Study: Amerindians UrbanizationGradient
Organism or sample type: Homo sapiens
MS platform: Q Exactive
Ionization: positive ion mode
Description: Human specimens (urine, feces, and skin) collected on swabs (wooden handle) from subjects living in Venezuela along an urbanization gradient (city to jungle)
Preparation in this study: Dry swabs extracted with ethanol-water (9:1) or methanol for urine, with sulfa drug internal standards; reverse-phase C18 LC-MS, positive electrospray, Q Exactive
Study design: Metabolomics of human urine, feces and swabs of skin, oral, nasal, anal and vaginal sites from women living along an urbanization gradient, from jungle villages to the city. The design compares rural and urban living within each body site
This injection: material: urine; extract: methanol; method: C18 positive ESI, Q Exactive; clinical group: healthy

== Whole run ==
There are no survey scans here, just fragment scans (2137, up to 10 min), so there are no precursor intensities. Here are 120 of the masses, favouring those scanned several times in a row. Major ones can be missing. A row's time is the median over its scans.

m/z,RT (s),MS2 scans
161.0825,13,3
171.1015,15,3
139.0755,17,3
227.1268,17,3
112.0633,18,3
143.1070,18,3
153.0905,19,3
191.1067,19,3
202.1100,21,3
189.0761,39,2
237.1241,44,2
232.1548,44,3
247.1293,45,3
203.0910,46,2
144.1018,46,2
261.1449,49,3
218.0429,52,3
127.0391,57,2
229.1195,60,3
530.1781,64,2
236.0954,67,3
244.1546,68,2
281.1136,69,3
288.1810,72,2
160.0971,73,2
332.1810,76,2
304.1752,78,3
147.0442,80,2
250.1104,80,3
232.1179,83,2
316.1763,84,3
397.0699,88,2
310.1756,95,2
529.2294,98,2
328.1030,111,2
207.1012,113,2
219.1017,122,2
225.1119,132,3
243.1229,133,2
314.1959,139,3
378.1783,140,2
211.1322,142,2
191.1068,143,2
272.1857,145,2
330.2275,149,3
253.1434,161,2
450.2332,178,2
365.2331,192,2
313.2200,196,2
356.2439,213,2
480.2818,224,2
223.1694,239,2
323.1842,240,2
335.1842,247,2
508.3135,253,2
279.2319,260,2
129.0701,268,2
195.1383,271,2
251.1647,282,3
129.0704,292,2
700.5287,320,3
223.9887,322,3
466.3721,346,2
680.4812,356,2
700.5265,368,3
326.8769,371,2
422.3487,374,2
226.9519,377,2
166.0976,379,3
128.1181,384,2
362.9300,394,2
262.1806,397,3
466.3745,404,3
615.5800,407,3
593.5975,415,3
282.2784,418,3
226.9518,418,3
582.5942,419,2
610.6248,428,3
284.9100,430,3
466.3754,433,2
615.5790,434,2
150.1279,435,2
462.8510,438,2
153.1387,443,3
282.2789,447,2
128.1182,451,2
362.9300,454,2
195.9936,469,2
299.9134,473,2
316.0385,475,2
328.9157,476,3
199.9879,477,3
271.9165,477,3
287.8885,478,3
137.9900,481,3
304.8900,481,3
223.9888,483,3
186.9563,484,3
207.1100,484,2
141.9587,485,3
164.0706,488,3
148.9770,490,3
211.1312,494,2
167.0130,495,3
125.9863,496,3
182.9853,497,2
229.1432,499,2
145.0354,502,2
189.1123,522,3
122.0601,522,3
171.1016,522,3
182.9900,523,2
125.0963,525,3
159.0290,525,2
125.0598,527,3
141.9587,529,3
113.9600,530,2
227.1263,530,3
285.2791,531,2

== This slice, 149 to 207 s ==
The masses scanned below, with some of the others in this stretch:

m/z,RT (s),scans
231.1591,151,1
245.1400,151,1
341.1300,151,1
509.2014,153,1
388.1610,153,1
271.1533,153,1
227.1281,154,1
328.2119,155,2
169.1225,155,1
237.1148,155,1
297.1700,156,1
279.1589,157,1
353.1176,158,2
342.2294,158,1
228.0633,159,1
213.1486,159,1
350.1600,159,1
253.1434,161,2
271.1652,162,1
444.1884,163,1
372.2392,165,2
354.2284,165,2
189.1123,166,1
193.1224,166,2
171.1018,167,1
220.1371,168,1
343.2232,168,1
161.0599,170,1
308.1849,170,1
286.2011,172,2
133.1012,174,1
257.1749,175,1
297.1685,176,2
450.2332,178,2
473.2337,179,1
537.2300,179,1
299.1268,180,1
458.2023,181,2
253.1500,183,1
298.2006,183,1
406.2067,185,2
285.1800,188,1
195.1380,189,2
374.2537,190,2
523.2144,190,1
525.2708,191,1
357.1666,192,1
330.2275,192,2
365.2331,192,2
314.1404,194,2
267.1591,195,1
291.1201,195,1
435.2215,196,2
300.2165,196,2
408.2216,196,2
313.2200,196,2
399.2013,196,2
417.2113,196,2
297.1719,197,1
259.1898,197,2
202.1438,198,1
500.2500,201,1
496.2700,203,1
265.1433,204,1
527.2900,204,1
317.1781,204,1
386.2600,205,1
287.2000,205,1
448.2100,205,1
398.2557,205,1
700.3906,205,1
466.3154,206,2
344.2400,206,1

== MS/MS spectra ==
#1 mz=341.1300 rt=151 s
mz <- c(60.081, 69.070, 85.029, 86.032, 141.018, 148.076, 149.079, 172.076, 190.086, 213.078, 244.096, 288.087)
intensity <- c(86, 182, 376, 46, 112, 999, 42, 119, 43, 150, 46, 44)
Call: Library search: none. No formula scored well. Low-mass fragments fit 85.029 C4H5O2+, 69.070 C5H9+, 60.081 C3H10N+. Possible markers: 85.029 (the acylcarnitine marker).

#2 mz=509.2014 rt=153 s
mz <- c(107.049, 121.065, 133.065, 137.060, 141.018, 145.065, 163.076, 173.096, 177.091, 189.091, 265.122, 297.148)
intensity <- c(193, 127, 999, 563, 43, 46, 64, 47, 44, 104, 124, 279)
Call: Likely formula C25H32O11 ([M+H]+, ion C25H33O11+).
Assigned peaks: 107.049 = C7H7O+; 121.065 = C8H9O+; 133.065 = C9H9O+; 137.060 = C8H9O2+; 141.018 = C6H5O4+; 145.065 = C10H9O+; 163.076 = C10H11O2+; 173.096 = C12H13O+; 177.091 = C11H13O2+; 189.091 = C12H13O2+; 265.122 = C18H17O2+; 297.148 = C19H21O3+

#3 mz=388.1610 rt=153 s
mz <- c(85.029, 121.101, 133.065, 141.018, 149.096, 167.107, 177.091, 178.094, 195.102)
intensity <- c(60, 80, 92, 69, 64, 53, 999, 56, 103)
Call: Likely formula C17H22O9 ([M+NH4]+, ion C17H26NO9+).
Assigned peaks: 85.029 = C4H5O2+; 121.101 = C9H13+; 133.065 = C9H9O+; 141.018 = C6H5O4+; 149.096 = C10H13O+; 167.107 = C10H15O2+; 177.091 = C11H13O2+; 195.102 = C11H15O3+ loss of C6H11NO6

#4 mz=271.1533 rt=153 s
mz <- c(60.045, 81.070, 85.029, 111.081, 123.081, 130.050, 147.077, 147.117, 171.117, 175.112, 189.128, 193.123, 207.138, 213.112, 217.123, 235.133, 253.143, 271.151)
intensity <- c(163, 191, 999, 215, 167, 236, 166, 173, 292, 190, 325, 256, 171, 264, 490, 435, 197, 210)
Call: The ion is C14H23O5+. This ion alone may not settle the call.
Assigned peaks: 81.070 = C6H9+ loss of C8H14O5; 85.029 = C4H5O2+ loss of C10H18O3; 111.081 = C7H11O+ loss of C7H12O4; 123.081 = C8H11O+ loss of C6H12O4; 147.117 = C11H15+ loss of C3H8O5; 171.117 = C13H15+; 175.112 = C12H15O+; 189.128 = C13H17O+; 193.123 = C12H17O2+ loss of C2H6O3; 207.138 = C13H19O2+ loss of CH2O2 + H2O; 213.112 = C11H17O4+ loss of C3H6O; 217.123 = C14H17O2+ loss of 3 H2O; 235.133 = C14H19O3+ loss of 2 H2O; 253.143 = C14H21O4+ loss of H2O

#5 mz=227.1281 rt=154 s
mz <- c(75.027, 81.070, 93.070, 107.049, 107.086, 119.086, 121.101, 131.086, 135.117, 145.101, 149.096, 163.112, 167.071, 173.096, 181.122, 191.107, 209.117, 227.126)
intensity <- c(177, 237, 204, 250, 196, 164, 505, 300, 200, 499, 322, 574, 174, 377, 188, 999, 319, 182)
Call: The ion is C12H19O4+.
Assigned peaks: 81.070 = C6H9+ loss of C6H10O4; 93.070 = C7H9+ loss of C5H10O4; 107.049 = C7H7O+ loss of C5H12O3; 107.086 = C8H11+ loss of C4H8O4; 119.086 = C9H11+ loss of C3H8O4; 121.101 = C9H13+ loss of C3H6O4; 131.086 = C10H11+; 135.117 = C10H15+ loss of C2H4O4; 145.101 = C11H13+; 149.096 = C10H13O+ loss of C2H6O3; 163.112 = C11H15O+ loss of CH2O2 + H2O; 167.071 = C9H11O3+ loss of C3H8O; 173.096 = C12H13O+ loss of 3 H2O; 181.122 = C11H17O2+ loss of CH2O2; 191.107 = C12H15O2+ loss of 2 H2O; 209.117 = C12H17O3+ loss of H2O; 227.126 = C12H19O4+ (precursor)

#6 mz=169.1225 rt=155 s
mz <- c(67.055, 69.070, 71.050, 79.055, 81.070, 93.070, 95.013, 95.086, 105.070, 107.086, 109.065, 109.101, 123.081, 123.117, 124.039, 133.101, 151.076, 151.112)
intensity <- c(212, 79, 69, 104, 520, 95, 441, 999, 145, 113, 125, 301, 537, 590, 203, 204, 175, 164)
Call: The ion is C10H17O2+.
Assigned peaks: 67.055 = C5H7+ loss of C5H10O2; 69.070 = C5H9+ loss of C5H8O2; 71.050 = C4H7O+ loss of C6H10O; 79.055 = C6H7+ loss of C4H10O2; 81.070 = C6H9+ loss of C4H8O2; 93.070 = C7H9+ loss of C3H8O2; 95.086 = C7H11+ loss of C3H6O2; 105.070 = C8H9+; 107.086 = C8H11+ loss of C2H6O2; 109.065 = C7H9O+ loss of C3H8O; 109.101 = C8H13+ loss of C2H4O2; 123.081 = C8H11O+ loss of C2H6O; 123.117 = C9H15+ loss of CH2O2; 133.101 = C10H13+ loss of 2 H2O; 151.112 = C10H15O+ loss of H2O

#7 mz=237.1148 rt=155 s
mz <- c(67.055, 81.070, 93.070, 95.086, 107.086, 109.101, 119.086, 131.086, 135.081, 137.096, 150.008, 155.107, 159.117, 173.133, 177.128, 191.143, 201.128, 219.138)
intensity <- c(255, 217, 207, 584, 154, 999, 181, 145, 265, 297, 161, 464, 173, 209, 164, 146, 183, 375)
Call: The ion is C13H17O4+.
Assigned peaks: 67.055 = C5H7+ loss of C8H10O4; 81.070 = C6H9+ loss of C7H8O4; 93.070 = C7H9+ loss of C6H8O4; 95.086 = C7H11+ loss of C6H6O4; 107.086 = C8H11+ loss of C5H6O4; 109.101 = C8H13+ loss of C5H4O4; 119.086 = C9H11+ loss of C4H6O4; 131.086 = C10H11+ loss of C3H6O4; 135.081 = C9H11O+ loss of C4H6O3; 137.096 = C9H13O+ loss of C4H4O3; 155.107 = C9H15O2+ loss of C4H2O2; 159.117 = C12H15+ loss of CH2O4

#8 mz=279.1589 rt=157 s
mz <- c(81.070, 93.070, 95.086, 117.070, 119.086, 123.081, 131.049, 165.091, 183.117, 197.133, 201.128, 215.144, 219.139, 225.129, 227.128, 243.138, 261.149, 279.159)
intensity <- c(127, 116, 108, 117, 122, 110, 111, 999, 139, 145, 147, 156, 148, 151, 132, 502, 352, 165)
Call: The ion is C16H23O4+.
Assigned peaks: 81.070 = C6H9+ loss of C10H14O4; 93.070 = C7H9+ loss of C9H14O4; 95.086 = C7H11+ loss of C9H12O4; 117.070 = C9H9+ loss of C7H14O4; 119.086 = C9H11+ loss of C7H12O4; 123.081 = C8H11O+ loss of C8H12O3; 131.049 = C9H7O+ loss of C7H16O3; 165.091 = C10H13O2+ loss of C6H10O2; 183.117 = C14H15+; 197.133 = C15H17+; 201.128 = C14H17O+ loss of C2H6O3; 215.144 = C15H19O+ loss of CH2O2 + H2O; 219.139 = C14H19O2+ loss of C2H4O2; 225.129 = C16H17O+ loss of 3 H2O; 227.128 = C12H19O4+ loss of C4H4; 243.138 = C16H19O2+ loss of 2 H2O; 261.149 = C16H21O3+ loss of H2O; 279.159 = C16H23O4+ (precursor)

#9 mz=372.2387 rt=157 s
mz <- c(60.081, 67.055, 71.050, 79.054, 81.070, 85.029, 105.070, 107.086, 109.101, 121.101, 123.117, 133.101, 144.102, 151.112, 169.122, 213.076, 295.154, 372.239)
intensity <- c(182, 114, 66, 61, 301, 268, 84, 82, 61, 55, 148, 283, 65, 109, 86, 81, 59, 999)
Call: Fragments are those of a acylcarnitine. Mass fits CAR 12:2;O2, C19H33NO6, as [M+H]+. The places of the oxygens and of any double bond are not determined.
Assigned peaks: 60.081 = C3H10N+; 67.055 = C5H7+; 71.050 = C4H7O+; 79.054 = C6H7+; 81.070 = C6H9+; 85.029 = C4H5O2+; 105.070 = C8H9+; 107.086 = C8H11+; 109.101 = C8H13+; 121.101 = C9H13+; 123.117 = C9H15+; 133.101 = C10H13+; 144.102 = C7H14NO2+; 151.112 = C10H15O+; 169.122 = C10H17O2+; 213.076 = C10H13O5+ loss of C9H21NO; 295.154 = C16H23O5+; 372.239 = C19H34NO6+ (precursor)

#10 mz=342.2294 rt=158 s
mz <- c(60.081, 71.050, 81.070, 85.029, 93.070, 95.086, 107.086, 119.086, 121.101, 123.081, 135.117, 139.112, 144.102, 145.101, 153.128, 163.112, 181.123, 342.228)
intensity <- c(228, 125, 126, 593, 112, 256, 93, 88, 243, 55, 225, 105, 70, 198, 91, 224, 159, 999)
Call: Fragments are those of a acylcarnitine. Mass fits CAR 11:2;O, C18H31NO5, as [M+H]+.
Assigned peaks: 60.081 = C3H10N+; 71.050 = C4H7O+; 81.070 = C6H9+; 85.029 = C4H5O2+; 93.070 = C7H9+; 95.086 = C7H11+; 107.086 = C8H11+; 119.086 = C9H11+; 121.101 = C9H13+; 123.081 = C8H11O+; 135.117 = C10H15+; 139.112 = C9H15O+; 144.102 = C7H14NO2+ loss of C11H18O3; 145.101 = C11H13+; 153.128 = C10H17O+ loss of C8H15NO4; 163.112 = C11H15O+ loss of C7H17NO4; 181.123 = C11H17O2+ loss of C7H15NO3; 342.228 = C18H32NO5+ (precursor)

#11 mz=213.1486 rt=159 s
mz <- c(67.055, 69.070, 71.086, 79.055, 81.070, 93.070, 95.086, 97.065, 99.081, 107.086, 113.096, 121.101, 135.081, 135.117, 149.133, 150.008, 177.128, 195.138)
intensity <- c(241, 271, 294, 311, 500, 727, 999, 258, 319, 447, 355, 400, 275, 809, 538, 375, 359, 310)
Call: The ion is C12H21O3+.
Assigned peaks: 67.055 = C5H7+ loss of C7H14O3; 69.070 = C5H9+ loss of C7H12O3; 71.086 = C5H11+ loss of C7H10O3; 79.055 = C6H7+ loss of C6H14O3; 81.070 = C6H9+ loss of C6H12O3; 93.070 = C7H9+ loss of C5H12O3; 95.086 = C7H11+ loss of C5H10O3; 97.065 = C6H9O+ loss of C6H12O2; 99.081 = C6H11O+ loss of C6H10O2; 107.086 = C8H11+ loss of C4H10O3; 113.096 = C7H13O+ loss of C5H8O2; 121.101 = C9H13+ loss of C3H8O3; 135.081 = C9H11O+; 135.117 = C10H15+ loss of C2H6O3; 149.133 = C11H17+ loss of CH2O2 + H2O; 177.128 = C12H17O+ loss of 2 H2O; 195.138 = C12H19O2+ loss of H2O

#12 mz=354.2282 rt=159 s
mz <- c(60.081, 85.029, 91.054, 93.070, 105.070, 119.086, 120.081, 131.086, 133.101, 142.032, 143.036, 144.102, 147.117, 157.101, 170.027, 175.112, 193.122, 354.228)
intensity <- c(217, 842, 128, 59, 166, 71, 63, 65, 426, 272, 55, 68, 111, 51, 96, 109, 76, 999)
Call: Elutes with scan 9, and together they fit one molecule, C19H33NO6, as [M+H]+ there and [M+H-H2O]+ here. Without that clue: Lipid: CAR 12:3;O (C19H31NO5, [M+H]+). Only the carbons, unsaturation and extra oxygens of the chain are known.
Assigned peaks: 60.081 = C3H10N+; 85.029 = C4H5O2+; 91.054 = C7H7+; 93.070 = C7H9+; 105.070 = C8H9+; 119.086 = C9H11+; 120.081 = C8H10N+; 131.086 = C10H11+; 133.101 = C10H13+; 144.102 = C7H14NO2+; 147.117 = C11H15+; 157.101 = C12H13+; 175.112 = C12H15O+ loss of C7H17NO4; 193.122 = C12H17O2+ loss of C7H15NO3; 354.228 = C19H32NO5+ (precursor)

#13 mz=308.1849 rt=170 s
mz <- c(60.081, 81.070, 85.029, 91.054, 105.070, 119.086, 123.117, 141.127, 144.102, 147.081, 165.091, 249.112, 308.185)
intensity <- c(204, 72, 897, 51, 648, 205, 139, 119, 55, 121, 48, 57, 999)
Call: Likely formula C17H25NO4 ([M+H]+, ion C17H26NO4+).
Assigned peaks: 60.081 = C3H10N+; 81.070 = C6H9+; 85.029 = C4H5O2+; 91.054 = C7H7+; 105.070 = C8H9+; 119.086 = C9H11+ loss of C8H15NO4; 123.117 = C9H15+ loss of C8H11NO4; 141.127 = C9H17O+ loss of C8H9NO3; 144.102 = C7H14NO2+ loss of C10H12O2; 147.081 = C10H11O+ loss of C7H15NO3; 165.091 = C10H13O2+ loss of C7H13NO2; 249.112 = C14H17O4+ loss of C3H9N; 308.185 = C17H26NO4+ (precursor)

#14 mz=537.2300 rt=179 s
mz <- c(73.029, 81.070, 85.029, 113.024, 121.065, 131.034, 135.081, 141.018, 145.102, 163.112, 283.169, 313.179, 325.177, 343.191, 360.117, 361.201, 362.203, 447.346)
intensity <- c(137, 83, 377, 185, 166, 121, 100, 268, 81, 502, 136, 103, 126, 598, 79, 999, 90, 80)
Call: Ion formula probably C27H37O11+.
Possible structures for C27H36O11 [M+H]+ (probability): Aldosterone 18-glucuronide, CC12CCC(=O)C=C1CCC1C2C2CC3(C(OC4OC(C(=O)O)C(O)C(O)C4O)O2)C(C(=O)CO)CCC13 (0.08); CC12CCC(=O)C=C1CCC1C2C(=O)CC2(C)C1CCC2(O)C(=O)COC1OC(C(=O)O)C(O)C(O)C1O (in silico) (0.05); something else (0.87)
Assigned peaks: 73.029 = C3H5O2+; 81.070 = C6H9+; 85.029 = C4H5O2+; 113.024 = C5H5O3+; 121.065 = C8H9O+; 131.034 = C5H7O4+; 135.081 = C9H11O+; 141.018 = C6H5O4+; 145.102 = C11H13+; 163.112 = C11H15O+; 283.169 = C19H23O2+; 313.179 = C20H25O3+; 343.191 = C21H27O4+ loss of C6H10O7; 361.201 = C21H29O5+ loss of C6H8O6

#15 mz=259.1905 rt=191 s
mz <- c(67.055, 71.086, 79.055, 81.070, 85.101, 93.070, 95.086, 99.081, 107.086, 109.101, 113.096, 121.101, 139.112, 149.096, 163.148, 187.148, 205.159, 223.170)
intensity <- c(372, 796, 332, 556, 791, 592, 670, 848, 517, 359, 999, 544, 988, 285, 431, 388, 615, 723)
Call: Tentatively the lipid FA 14:1;O2 (C14H26O4, [M+H]+).
Assigned peaks: 67.055 = C5H7+ loss of C9H20O4; 71.086 = C5H11+ loss of C9H16O4; 79.055 = C6H7+; 81.070 = C6H9+ loss of C8H18O4; 85.101 = C6H13+ loss of C8H14O4; 93.070 = C7H9+; 95.086 = C7H11+ loss of C7H16O4; 99.081 = C6H11O+ loss of C8H16O3; 107.086 = C8H11+; 109.101 = C8H13+ loss of C6H14O4; 113.096 = C7H13O+ loss of C7H14O3; 121.101 = C9H13+; 139.112 = C9H15O+ loss of C5H12O3; 163.148 = C12H19+; 187.148 = C14H19+; 205.159 = C14H21O+ loss of 3 H2O; 223.170 = C14H23O2+ loss of 2 H2O

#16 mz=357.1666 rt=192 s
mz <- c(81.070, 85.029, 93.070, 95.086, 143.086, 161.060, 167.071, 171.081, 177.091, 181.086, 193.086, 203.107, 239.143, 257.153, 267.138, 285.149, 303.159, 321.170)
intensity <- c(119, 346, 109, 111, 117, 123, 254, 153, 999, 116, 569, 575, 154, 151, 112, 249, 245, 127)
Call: Ion formula probably C16H25N2O7+. This spectrum alone may not be enough to confirm it.
Assigned peaks: 81.070 = C6H9+; 85.029 = C4H5O2+; 93.070 = C7H9+; 95.086 = C7H11+; 143.086 = C11H11+; 161.060 = C10H9O2+ loss of C6H16N2O5; 167.071 = C9H11O3+ loss of C7H14N2O4; 171.081 = C12H11O+; 177.091 = C11H13O2+ loss of C5H12N2O5; 181.086 = C10H13O3+ loss of C6H12N2O4; 193.086 = C11H13O3+ loss of C5H12N2O4; 203.107 = C13H15O2+ loss of C3H10N2O5

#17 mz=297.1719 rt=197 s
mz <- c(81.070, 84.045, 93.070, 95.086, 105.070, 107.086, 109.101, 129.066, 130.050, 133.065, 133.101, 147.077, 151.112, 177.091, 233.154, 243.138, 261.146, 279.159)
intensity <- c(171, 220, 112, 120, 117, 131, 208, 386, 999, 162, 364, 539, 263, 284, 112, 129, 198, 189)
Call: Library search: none. No formula scored well. Low-mass fragments fit 133.101 C10H13+, 109.101 C8H13+, 107.086 C8H11+, 105.070 C8H9+, 95.086 C7H11+, 93.070 C7H9+, 84.045 C4H6NO+, 81.070 C6H9+. Possible markers: 84.045 (glutamate or glutamine fragment).

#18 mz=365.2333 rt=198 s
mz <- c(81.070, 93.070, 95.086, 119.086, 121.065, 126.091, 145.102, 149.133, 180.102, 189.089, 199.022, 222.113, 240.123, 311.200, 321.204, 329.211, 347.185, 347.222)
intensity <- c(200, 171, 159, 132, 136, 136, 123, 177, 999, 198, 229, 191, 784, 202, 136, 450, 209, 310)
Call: Likely formula C21H32O5 ([M+H]+, ion C21H33O5+).

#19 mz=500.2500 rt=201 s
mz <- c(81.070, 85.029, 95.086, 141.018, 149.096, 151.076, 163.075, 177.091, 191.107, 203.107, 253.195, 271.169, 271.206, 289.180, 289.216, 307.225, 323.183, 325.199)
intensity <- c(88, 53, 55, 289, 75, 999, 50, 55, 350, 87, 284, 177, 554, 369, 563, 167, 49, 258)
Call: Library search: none. No formula scored well. Low-mass fragments fit 95.086 C7H11+, 85.029 C4H5O2+, 81.070 C6H9+.

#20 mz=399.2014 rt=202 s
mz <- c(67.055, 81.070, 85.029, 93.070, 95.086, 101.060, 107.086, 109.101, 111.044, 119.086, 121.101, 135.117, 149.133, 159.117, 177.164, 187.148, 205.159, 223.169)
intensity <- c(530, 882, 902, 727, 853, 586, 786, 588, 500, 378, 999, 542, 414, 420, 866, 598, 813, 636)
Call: Ion formula probably C20H31O8+. This scan alone may not settle the call.
Assigned peaks: 67.055 = C5H7+; 81.070 = C6H9+; 85.029 = C4H5O2+; 93.070 = C7H9+; 95.086 = C7H11+; 101.060 = C5H9O2+; 107.086 = C8H11+; 109.101 = C8H13+; 111.044 = C6H7O2+; 119.086 = C9H11+; 121.101 = C9H13+; 135.117 = C10H15+; 149.133 = C11H17+; 159.117 = C12H15+; 177.164 = C13H21+; 187.148 = C14H19+; 205.159 = C14H21O+ loss of C6H10O7; 223.169 = C14H23O2+ loss of C6H8O6

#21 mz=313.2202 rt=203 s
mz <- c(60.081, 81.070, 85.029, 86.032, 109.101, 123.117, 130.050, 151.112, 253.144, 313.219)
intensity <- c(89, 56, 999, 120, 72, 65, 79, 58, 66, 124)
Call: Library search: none. No formula scored well. Low-mass fragments fit 151.112 C10H15O+, 123.117 C9H15+, 109.101 C8H13+, 85.029 C4H5O2+, 81.070 C6H9+, 60.081 C3H10N+. Possible markers: 85.029 (the acylcarnitine marker).

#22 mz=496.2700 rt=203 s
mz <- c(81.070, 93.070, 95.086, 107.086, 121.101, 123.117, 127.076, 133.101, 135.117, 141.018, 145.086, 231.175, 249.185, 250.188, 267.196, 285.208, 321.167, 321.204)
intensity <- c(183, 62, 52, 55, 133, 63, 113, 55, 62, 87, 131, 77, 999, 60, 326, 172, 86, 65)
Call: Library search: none. No formula scored well. Low-mass fragments fit 135.117 C10H15+, 133.101 C10H13+, 123.117 C9H15+, 121.101 C9H13+, 107.086 C8H11+, 95.086 C7H11+, 93.070 C7H9+, 81.070 C6H9+.

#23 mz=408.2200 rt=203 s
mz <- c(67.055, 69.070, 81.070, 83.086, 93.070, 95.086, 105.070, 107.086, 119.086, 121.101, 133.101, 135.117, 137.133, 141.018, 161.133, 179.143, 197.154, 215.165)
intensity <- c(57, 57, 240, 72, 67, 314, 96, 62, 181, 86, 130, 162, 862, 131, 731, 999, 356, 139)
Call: Likely formula C18H30O9 ([M+NH4]+, ion C18H34NO9+).
Assigned peaks: 67.055 = C5H7+; 69.070 = C5H9+; 81.070 = C6H9+; 83.086 = C6H11+; 93.070 = C7H9+; 95.086 = C7H11+; 105.070 = C8H9+; 107.086 = C8H11+; 119.086 = C9H11+; 121.101 = C9H13+; 133.101 = C10H13+; 135.117 = C10H15+; 137.133 = C10H17+; 141.018 = C6H5O4+; 161.133 = C12H17+; 179.143 = C12H19O+; 197.154 = C12H21O2+; 215.165 = C12H23O3+ loss of C6H11NO6

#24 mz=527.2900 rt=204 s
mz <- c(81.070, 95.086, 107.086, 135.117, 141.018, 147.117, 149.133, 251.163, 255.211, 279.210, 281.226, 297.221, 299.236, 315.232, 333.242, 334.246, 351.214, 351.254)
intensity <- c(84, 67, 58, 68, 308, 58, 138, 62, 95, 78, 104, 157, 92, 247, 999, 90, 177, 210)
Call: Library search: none. No formula scored well. Low-mass fragments fit 149.133 C11H17+, 147.117 C11H15+, 135.117 C10H15+, 107.086 C8H11+, 95.086 C7H11+, 81.070 C6H9+.

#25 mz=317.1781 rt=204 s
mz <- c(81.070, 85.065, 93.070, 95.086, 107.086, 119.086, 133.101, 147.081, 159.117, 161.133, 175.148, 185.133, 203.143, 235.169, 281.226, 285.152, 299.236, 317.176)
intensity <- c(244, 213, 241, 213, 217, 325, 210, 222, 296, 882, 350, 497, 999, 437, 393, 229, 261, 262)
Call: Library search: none. Ranked ion formulas (unconfirmed): C16H29O4S+, score 0.24. Mass differences fit CH4O to 285.152. Low-mass fragments fit 161.133 C12H17+, 159.117 C12H15+, 133.101 C10H13+, 119.086 C9H11+, 107.086 C8H11+, 95.086 C7H11+, 93.070 C7H9+, 85.065 C5H9O+, 81.070 C6H9+.

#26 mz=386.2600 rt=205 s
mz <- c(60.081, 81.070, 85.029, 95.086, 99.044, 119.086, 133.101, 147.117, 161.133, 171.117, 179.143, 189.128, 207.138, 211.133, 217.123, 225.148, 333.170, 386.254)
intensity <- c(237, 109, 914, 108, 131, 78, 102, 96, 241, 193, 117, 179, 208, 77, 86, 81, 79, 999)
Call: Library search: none. No formula scored well. Low-mass fragments fit 171.117 C13H15+, 161.133 C12H17+, 147.117 C11H15+, 133.101 C10H13+, 119.086 C9H11+, 95.086 C7H11+, 85.029 C4H5O2+, 81.070 C6H9+, 60.081 C3H10N+. Possible markers: 85.029 (the acylcarnitine marker).

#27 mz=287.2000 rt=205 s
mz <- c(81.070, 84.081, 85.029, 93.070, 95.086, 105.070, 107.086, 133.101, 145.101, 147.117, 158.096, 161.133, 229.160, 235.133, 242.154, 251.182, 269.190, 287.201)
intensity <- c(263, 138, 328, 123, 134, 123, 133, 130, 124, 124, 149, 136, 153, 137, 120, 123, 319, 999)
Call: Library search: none. No formula scored well. Mass differences fit H2O to 269.190. Low-mass fragments fit 161.133 C12H17+, 147.117 C11H15+, 145.101 C11H13+, 133.101 C10H13+, 107.086 C8H11+, 105.070 C8H9+, 95.086 C7H11+, 93.070 C7H9+, 85.029 C4H5O2+, 84.081 C5H10N+, 81.070 C6H9+. Possible markers: 84.081 (lysine or pipecolate immonium).

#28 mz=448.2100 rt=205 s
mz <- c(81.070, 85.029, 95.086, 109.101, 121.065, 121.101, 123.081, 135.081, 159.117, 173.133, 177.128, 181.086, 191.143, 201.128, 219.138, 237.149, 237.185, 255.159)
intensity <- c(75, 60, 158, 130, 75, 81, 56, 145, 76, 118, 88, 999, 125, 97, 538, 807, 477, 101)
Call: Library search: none. Ranked ion formulas (unconfirmed): C20H35NO8P+, score 0.33. Low-mass fragments fit 173.133 C13H17+, 159.117 C12H15+, 121.101 C9H13+, 121.065 C8H9O+, 109.101 C8H13+, 95.086 C7H11+, 85.029 C4H5O2+, 81.070 C6H9+.

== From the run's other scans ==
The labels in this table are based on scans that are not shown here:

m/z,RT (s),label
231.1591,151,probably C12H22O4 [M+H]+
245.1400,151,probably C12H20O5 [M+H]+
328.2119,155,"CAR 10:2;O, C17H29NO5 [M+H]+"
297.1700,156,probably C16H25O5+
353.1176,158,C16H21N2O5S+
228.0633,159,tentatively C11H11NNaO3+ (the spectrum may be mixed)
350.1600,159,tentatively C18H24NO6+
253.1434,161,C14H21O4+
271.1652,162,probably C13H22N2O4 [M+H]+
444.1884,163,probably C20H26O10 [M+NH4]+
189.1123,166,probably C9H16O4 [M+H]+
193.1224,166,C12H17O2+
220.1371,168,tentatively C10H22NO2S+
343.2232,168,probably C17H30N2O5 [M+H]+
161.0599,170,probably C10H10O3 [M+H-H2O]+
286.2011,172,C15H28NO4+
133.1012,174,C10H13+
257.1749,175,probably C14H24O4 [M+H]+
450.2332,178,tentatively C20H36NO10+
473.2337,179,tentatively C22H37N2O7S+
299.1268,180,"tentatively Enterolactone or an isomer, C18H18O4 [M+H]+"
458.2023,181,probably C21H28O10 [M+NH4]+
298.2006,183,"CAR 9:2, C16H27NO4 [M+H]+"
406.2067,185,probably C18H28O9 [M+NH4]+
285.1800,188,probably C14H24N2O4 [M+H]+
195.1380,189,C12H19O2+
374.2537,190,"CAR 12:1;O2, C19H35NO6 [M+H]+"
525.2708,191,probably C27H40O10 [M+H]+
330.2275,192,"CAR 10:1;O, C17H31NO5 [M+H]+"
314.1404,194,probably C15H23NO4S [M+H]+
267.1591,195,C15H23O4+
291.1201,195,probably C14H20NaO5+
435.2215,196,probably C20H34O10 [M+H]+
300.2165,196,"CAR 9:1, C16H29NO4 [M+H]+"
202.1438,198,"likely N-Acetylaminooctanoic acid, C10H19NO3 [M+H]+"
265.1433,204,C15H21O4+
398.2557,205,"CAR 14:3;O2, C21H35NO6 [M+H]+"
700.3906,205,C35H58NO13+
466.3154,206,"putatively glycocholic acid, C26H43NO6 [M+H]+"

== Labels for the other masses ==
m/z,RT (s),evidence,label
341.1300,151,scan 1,no label
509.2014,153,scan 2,probably C25H32O11 [M+H]+
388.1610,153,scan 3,probably C17H22O9 [M+NH4]+
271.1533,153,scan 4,probably C14H23O5+
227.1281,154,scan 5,C12H19O4+
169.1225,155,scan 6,C10H17O2+
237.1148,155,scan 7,C13H17O4+
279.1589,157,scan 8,C16H23O4+
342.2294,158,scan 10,"CAR 11:2;O, C18H31NO5 [M+H]+"
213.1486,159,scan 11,C12H21O3+
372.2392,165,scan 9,"CAR 12:2;O2, C19H33NO6 [M+H]+"
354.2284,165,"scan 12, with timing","CAR 12:3;O, C19H31NO5 [M+H]+, though it may just be [M+H-H2O]+ of the molecule that gives 372.2392 (CAR 12:2;O2)"
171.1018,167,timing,probably [M+H-H2O]+ of the molecule that gives 189.1123 (C9H16O4)
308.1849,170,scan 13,probably C17H25NO4 [M+H]+
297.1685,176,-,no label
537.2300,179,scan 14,tentatively C27H37O11+
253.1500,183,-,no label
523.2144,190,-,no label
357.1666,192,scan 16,tentatively C16H25N2O7+
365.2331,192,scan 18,probably C21H32O5 [M+H]+
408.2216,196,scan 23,probably C18H30O9 [M+NH4]+
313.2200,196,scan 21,no label
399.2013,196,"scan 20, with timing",probably [M+H-2H2O]+ of the molecule that gives 435.2215 (C20H34O10)
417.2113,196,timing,probably [M+H-H2O]+ of the molecule that gives 435.2215 (C20H34O10)
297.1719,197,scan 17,no label
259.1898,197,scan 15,"tentatively FA 14:1;O2, C14H26O4 [M+H]+"
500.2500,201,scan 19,no label
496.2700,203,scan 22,no label
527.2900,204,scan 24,no label
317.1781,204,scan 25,no label
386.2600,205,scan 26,no label
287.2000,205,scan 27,no label
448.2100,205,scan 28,no label
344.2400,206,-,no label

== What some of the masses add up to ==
- At 166 s, 2 masses probably come from one molecule, C9H16O4: 189.1123 [M+H]+ and 171.1018 [M+H-H2O]+.
- At 196 s, 3 masses probably come from one molecule, C20H34O10: 435.2215 [M+H]+, 417.2113 [M+H-H2O]+ and 399.2013 [M+H-2H2O]+.